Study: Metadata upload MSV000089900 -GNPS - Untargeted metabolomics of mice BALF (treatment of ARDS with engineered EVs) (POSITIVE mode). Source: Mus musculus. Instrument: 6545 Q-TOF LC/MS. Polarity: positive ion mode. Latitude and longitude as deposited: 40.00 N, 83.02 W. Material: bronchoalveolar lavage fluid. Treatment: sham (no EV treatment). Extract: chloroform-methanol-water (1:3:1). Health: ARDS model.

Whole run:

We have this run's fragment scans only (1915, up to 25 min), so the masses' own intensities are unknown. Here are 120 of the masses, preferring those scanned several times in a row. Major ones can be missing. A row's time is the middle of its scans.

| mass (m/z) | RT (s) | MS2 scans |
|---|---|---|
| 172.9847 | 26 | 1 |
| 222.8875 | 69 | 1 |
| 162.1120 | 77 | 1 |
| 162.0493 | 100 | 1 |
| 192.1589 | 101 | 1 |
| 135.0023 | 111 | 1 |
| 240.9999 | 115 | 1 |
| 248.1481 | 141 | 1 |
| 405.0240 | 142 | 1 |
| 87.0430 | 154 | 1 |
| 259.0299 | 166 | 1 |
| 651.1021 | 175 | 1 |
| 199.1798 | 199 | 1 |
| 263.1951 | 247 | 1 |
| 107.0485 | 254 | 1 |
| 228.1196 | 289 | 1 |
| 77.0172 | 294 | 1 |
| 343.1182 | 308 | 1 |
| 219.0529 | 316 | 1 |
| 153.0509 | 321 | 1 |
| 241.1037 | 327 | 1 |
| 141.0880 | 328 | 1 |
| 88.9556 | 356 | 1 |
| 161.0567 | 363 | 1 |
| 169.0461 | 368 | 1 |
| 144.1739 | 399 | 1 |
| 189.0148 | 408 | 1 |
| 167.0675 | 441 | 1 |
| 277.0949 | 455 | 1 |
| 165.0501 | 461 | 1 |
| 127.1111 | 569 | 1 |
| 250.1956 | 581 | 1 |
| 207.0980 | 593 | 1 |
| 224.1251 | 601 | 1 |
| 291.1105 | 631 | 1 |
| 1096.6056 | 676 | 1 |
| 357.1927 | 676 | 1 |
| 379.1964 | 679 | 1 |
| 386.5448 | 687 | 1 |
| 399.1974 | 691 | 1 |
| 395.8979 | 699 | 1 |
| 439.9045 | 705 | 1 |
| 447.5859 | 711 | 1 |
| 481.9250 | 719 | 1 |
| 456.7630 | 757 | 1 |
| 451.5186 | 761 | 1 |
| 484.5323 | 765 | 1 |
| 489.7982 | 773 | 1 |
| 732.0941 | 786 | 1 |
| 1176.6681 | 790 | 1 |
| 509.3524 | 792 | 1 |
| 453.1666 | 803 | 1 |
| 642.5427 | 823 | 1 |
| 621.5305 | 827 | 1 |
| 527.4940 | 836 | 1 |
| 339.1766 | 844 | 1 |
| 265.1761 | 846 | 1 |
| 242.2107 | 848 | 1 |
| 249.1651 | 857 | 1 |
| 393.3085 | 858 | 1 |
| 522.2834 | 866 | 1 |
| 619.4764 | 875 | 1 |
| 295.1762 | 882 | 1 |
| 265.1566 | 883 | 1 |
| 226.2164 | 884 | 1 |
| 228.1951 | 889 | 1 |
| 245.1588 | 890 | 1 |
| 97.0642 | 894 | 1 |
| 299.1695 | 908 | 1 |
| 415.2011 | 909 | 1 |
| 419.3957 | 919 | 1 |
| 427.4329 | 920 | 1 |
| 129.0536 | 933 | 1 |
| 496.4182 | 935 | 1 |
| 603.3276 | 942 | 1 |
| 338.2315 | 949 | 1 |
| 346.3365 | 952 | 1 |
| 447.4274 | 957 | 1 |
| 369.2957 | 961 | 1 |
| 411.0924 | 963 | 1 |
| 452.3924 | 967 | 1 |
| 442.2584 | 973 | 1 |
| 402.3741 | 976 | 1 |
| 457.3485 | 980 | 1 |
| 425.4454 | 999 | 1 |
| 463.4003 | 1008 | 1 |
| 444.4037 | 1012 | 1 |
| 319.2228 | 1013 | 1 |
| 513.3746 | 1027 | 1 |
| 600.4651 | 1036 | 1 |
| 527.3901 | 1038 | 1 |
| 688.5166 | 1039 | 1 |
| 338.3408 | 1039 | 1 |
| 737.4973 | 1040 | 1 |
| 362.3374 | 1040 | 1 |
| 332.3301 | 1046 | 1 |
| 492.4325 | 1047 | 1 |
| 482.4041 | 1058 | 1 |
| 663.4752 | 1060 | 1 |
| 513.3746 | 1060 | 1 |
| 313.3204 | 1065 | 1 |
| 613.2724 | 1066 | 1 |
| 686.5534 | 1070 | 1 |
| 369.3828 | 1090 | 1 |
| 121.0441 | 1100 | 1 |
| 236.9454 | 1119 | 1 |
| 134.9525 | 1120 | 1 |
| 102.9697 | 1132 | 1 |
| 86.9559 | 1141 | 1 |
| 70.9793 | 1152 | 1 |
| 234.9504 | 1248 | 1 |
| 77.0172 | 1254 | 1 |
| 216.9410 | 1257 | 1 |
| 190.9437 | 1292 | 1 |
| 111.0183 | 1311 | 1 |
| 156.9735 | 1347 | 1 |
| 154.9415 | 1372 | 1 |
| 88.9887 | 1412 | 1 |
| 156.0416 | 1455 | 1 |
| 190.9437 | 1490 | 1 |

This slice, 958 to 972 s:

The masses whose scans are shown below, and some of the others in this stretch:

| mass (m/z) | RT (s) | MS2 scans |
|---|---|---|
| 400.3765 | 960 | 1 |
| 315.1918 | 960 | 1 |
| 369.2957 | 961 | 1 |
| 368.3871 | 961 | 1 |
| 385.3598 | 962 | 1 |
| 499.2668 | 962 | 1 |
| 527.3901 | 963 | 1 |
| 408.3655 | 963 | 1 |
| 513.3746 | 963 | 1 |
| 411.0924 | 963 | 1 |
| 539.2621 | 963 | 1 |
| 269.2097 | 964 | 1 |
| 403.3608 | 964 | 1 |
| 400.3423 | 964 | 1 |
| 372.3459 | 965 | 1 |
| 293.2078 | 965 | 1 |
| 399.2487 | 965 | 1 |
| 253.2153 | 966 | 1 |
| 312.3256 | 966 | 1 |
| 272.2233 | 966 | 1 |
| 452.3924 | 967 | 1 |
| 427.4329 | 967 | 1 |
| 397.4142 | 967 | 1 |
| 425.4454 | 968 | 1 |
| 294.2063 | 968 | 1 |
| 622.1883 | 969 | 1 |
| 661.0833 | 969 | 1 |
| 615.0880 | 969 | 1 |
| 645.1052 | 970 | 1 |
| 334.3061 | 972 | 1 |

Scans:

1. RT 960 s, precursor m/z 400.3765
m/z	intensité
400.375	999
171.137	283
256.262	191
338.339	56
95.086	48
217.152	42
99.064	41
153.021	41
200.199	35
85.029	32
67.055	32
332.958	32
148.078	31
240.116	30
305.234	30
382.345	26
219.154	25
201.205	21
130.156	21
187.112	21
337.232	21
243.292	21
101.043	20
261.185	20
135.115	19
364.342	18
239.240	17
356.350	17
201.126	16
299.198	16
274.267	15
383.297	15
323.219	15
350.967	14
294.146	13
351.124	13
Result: Best ion formula, uncertain: C24H50NO3+.
Peaks: 85.029: C4H5O2+ | 95.086: C7H11+ | 171.137: C10H19O2+ | 200.199: C12H26NO+ | 256.262: C16H34NO+ | 338.339: C22H44NO+ | 356.350: C22H46NO2+ | 400.375: C24H50NO3+ precursor

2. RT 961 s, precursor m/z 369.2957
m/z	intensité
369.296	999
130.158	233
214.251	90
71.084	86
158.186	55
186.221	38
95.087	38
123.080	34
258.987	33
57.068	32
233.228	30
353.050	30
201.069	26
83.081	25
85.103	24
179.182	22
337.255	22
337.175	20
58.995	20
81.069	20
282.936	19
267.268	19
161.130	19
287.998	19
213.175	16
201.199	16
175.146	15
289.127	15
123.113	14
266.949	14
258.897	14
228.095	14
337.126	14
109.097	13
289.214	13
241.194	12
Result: No formula scored well. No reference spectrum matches.

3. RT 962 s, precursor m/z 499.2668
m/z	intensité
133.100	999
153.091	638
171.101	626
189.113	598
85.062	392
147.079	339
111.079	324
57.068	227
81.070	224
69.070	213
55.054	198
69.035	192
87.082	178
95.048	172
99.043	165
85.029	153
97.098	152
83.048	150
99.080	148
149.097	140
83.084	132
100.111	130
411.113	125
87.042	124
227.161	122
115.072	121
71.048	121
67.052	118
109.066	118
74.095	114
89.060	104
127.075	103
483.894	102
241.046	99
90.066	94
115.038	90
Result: Best ion formula, uncertain: C29H39O7+.
Peaks: 55.054: C4H7+ | 69.070: C5H9+ | 71.048: C4H7O+ | 81.070: C6H9+ | 83.048: C5H7O+ | 83.084: C6H11+ | 85.029: C4H5O2+ | 95.048: C6H7O+ | 99.043: C5H7O2+ | 99.080: C6H11O+ | 115.038: C5H7O3+ | 127.075: C7H11O2+ | 133.100: C10H13+ | 147.079: C10H11O+ | 153.091: C9H13O2+ | 171.101: C9H15O3+

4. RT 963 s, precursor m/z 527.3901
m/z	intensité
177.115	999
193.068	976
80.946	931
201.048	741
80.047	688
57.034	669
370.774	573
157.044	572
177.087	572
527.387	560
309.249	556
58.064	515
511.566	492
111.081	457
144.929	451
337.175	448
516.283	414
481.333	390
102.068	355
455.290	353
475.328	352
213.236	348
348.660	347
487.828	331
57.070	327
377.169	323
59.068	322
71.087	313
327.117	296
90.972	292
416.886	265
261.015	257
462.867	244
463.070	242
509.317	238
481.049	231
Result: No formula scored well. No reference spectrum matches.

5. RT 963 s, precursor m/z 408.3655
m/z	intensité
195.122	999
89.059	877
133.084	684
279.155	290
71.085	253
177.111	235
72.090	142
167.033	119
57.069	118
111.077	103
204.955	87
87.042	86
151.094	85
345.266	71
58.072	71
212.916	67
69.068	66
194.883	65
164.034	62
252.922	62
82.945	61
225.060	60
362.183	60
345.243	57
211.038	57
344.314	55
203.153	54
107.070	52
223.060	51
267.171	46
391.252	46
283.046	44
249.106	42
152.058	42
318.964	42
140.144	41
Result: Best ion formula, uncertain: C22H50NO5+.
Candidates for C22H46O5 [M+NH4]+, with the chance of each: 0.38 2-[2-[2-(2-tetradecoxyethoxy)ethoxy]ethoxy]ethanol, CCCCCCCCCCCCCCOCCOCCOCCOCCO | 0.62 something else
Peaks: 57.069: C4H9+ | 71.085: C5H11+ | 107.070: C4H11O3+ | 195.122: C8H19O5+ | 344.314: C20H42NO3+

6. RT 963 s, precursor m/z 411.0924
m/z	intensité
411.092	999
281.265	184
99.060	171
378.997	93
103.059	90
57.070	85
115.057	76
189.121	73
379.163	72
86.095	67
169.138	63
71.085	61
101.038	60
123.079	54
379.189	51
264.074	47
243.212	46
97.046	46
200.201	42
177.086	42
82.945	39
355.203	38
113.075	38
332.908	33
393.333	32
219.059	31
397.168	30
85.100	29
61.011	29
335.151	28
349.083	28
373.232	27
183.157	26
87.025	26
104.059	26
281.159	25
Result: No formula scored well. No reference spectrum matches.

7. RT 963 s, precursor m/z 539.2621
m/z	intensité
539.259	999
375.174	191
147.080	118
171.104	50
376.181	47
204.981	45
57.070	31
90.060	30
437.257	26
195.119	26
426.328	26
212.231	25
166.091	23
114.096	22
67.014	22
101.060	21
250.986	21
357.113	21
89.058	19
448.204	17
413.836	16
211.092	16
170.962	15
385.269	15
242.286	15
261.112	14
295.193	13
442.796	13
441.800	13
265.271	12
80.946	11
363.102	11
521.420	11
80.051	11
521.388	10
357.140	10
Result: No formula scored well. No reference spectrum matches.

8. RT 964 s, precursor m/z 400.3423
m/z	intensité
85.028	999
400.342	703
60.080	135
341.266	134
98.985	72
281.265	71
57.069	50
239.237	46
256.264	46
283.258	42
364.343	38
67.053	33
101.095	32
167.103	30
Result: acylcarnitine; CAR 16:0; C23H45NO4; [M+H]+. Branching and the place of the chain on the backbone are not determined.
Peaks: 57.069: C4H9+ | 60.080: C3H10N+ | 85.028: C4H5O2+ | 239.237: C16H31O+ | 341.266: C20H37O4+ | 400.342: C23H46NO4+ precursor

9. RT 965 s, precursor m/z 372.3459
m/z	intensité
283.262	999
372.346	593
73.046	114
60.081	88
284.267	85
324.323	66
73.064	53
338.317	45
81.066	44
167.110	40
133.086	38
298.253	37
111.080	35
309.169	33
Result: Best ion formula, uncertain: C22H46NO3+.
Peaks: 60.081: C3H10N+ | 73.064: C4H9O+ | 283.262: C18H35O2+ | 372.346: C22H46NO3+ precursor

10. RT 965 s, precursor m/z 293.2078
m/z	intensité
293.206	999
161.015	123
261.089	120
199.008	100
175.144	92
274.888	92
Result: Composition C16H30NaO3+; not identified further. Another ion of the same compound would help confirm this.

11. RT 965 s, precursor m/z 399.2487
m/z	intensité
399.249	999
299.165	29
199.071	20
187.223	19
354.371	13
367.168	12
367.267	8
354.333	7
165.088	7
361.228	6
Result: Best ion formula, uncertain: C18H40O7P+.

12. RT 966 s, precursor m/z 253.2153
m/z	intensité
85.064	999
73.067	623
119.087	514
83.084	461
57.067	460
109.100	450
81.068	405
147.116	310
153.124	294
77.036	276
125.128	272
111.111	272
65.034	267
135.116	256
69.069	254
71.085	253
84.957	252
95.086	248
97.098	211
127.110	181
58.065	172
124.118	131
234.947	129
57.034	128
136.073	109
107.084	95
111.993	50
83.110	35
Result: Composition C16H29O2+; not identified further. Some main peaks are unassigned, so the spectrum may be mixed.

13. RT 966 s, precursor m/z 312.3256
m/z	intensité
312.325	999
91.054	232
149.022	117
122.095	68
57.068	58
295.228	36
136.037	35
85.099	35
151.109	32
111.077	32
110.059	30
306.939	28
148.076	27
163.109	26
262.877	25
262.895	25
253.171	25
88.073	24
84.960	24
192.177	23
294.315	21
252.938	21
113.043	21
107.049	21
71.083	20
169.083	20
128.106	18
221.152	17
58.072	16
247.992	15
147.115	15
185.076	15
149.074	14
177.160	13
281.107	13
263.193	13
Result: Best ion formula, uncertain: C20H42NO+.

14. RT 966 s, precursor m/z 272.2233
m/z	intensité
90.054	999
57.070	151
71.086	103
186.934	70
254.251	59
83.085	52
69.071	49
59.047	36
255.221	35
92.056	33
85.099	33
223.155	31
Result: No formula scored well. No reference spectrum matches.

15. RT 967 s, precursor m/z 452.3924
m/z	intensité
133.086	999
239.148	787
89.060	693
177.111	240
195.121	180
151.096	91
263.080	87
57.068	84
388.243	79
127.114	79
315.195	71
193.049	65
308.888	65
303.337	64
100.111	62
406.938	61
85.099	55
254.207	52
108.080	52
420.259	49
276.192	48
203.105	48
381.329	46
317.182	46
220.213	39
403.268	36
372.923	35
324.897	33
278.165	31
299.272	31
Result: Ion C24H54NO6+, likely [M+NH4]+ of C24H50O6; structure open. Likely class: Organooxygen compounds.
Peaks: 151.096: C6H15O4+ | 239.148: C10H23O6+

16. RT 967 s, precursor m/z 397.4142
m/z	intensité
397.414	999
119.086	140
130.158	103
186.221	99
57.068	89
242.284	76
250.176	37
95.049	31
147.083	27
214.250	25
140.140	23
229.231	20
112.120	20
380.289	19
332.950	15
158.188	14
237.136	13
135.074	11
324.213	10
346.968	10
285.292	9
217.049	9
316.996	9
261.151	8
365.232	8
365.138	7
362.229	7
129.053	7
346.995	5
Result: Best ion formula, uncertain: C25H53N2O+.
Candidates for C25H52N2O [M+H]+, with the chance of each: 0.16 1,3-didodecylurea, CCCCCCCCCCCCNC(=O)NCCCCCCCCCCCC | 0.04 1,1,3-tris(2-ethylhexyl)urea, CCCCC(CC)CNC(=O)N(CC(CC)CCCC)CC(CC)CCCC | 0.80 something else
Peaks: 95.049: C6H7O+ | 119.086: C9H11+ | 130.158: C8H20N+ | 186.221: C12H28N+ | 242.284: C16H36N+ | 397.414: C25H53N2O+ precursor

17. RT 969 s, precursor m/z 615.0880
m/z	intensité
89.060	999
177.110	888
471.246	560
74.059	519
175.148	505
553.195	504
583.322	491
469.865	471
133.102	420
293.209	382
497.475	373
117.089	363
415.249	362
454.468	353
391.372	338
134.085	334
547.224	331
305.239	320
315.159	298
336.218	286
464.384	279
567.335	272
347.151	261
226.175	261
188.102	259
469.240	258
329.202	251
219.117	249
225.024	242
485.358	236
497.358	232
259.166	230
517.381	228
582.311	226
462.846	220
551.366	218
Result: No formula scored well. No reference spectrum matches.

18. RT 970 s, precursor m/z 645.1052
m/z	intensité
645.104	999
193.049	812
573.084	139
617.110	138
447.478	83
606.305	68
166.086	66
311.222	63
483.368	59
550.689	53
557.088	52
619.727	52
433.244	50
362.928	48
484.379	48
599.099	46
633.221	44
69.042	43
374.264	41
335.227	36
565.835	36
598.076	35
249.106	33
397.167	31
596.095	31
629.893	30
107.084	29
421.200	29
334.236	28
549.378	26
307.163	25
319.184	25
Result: Neutral losses: CO to 617.110. No formula scored well. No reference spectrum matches.

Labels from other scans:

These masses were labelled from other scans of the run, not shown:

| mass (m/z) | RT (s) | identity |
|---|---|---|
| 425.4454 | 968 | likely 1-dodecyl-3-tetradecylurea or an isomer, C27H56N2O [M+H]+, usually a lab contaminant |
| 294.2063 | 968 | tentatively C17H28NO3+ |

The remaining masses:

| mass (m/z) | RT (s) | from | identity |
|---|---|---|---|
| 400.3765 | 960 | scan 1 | tentatively C24H50NO3+ |
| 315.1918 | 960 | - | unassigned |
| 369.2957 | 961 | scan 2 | unassigned |
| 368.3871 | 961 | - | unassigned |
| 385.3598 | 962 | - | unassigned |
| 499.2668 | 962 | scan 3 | tentatively C29H39O7+ |
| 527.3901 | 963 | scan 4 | unassigned |
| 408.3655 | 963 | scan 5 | tentatively C22H50NO5+ |
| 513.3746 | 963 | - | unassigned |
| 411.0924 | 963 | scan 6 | unassigned |
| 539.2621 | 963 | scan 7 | unassigned |
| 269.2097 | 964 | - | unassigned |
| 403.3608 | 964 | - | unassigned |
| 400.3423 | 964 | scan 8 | CAR 16:0, C23H45NO4 [M+H]+ |
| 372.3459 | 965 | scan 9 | tentatively C22H46NO3+ |
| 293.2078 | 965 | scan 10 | probably C16H30NaO3+ |
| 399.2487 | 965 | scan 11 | tentatively C18H40O7P+ |
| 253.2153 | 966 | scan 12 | probably C16H29O2+ (the spectrum may be mixed) |
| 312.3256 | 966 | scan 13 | tentatively C20H42NO+ |
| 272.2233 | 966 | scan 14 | unassigned |
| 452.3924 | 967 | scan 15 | probably C24H50O6 [M+NH4]+ |
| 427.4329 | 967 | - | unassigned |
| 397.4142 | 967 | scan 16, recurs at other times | tentatively C25H53N2O+ (perhaps background, or a peak's tail) |
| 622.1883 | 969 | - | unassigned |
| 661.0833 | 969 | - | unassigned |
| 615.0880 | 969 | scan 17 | unassigned |
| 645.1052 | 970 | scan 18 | unassigned |
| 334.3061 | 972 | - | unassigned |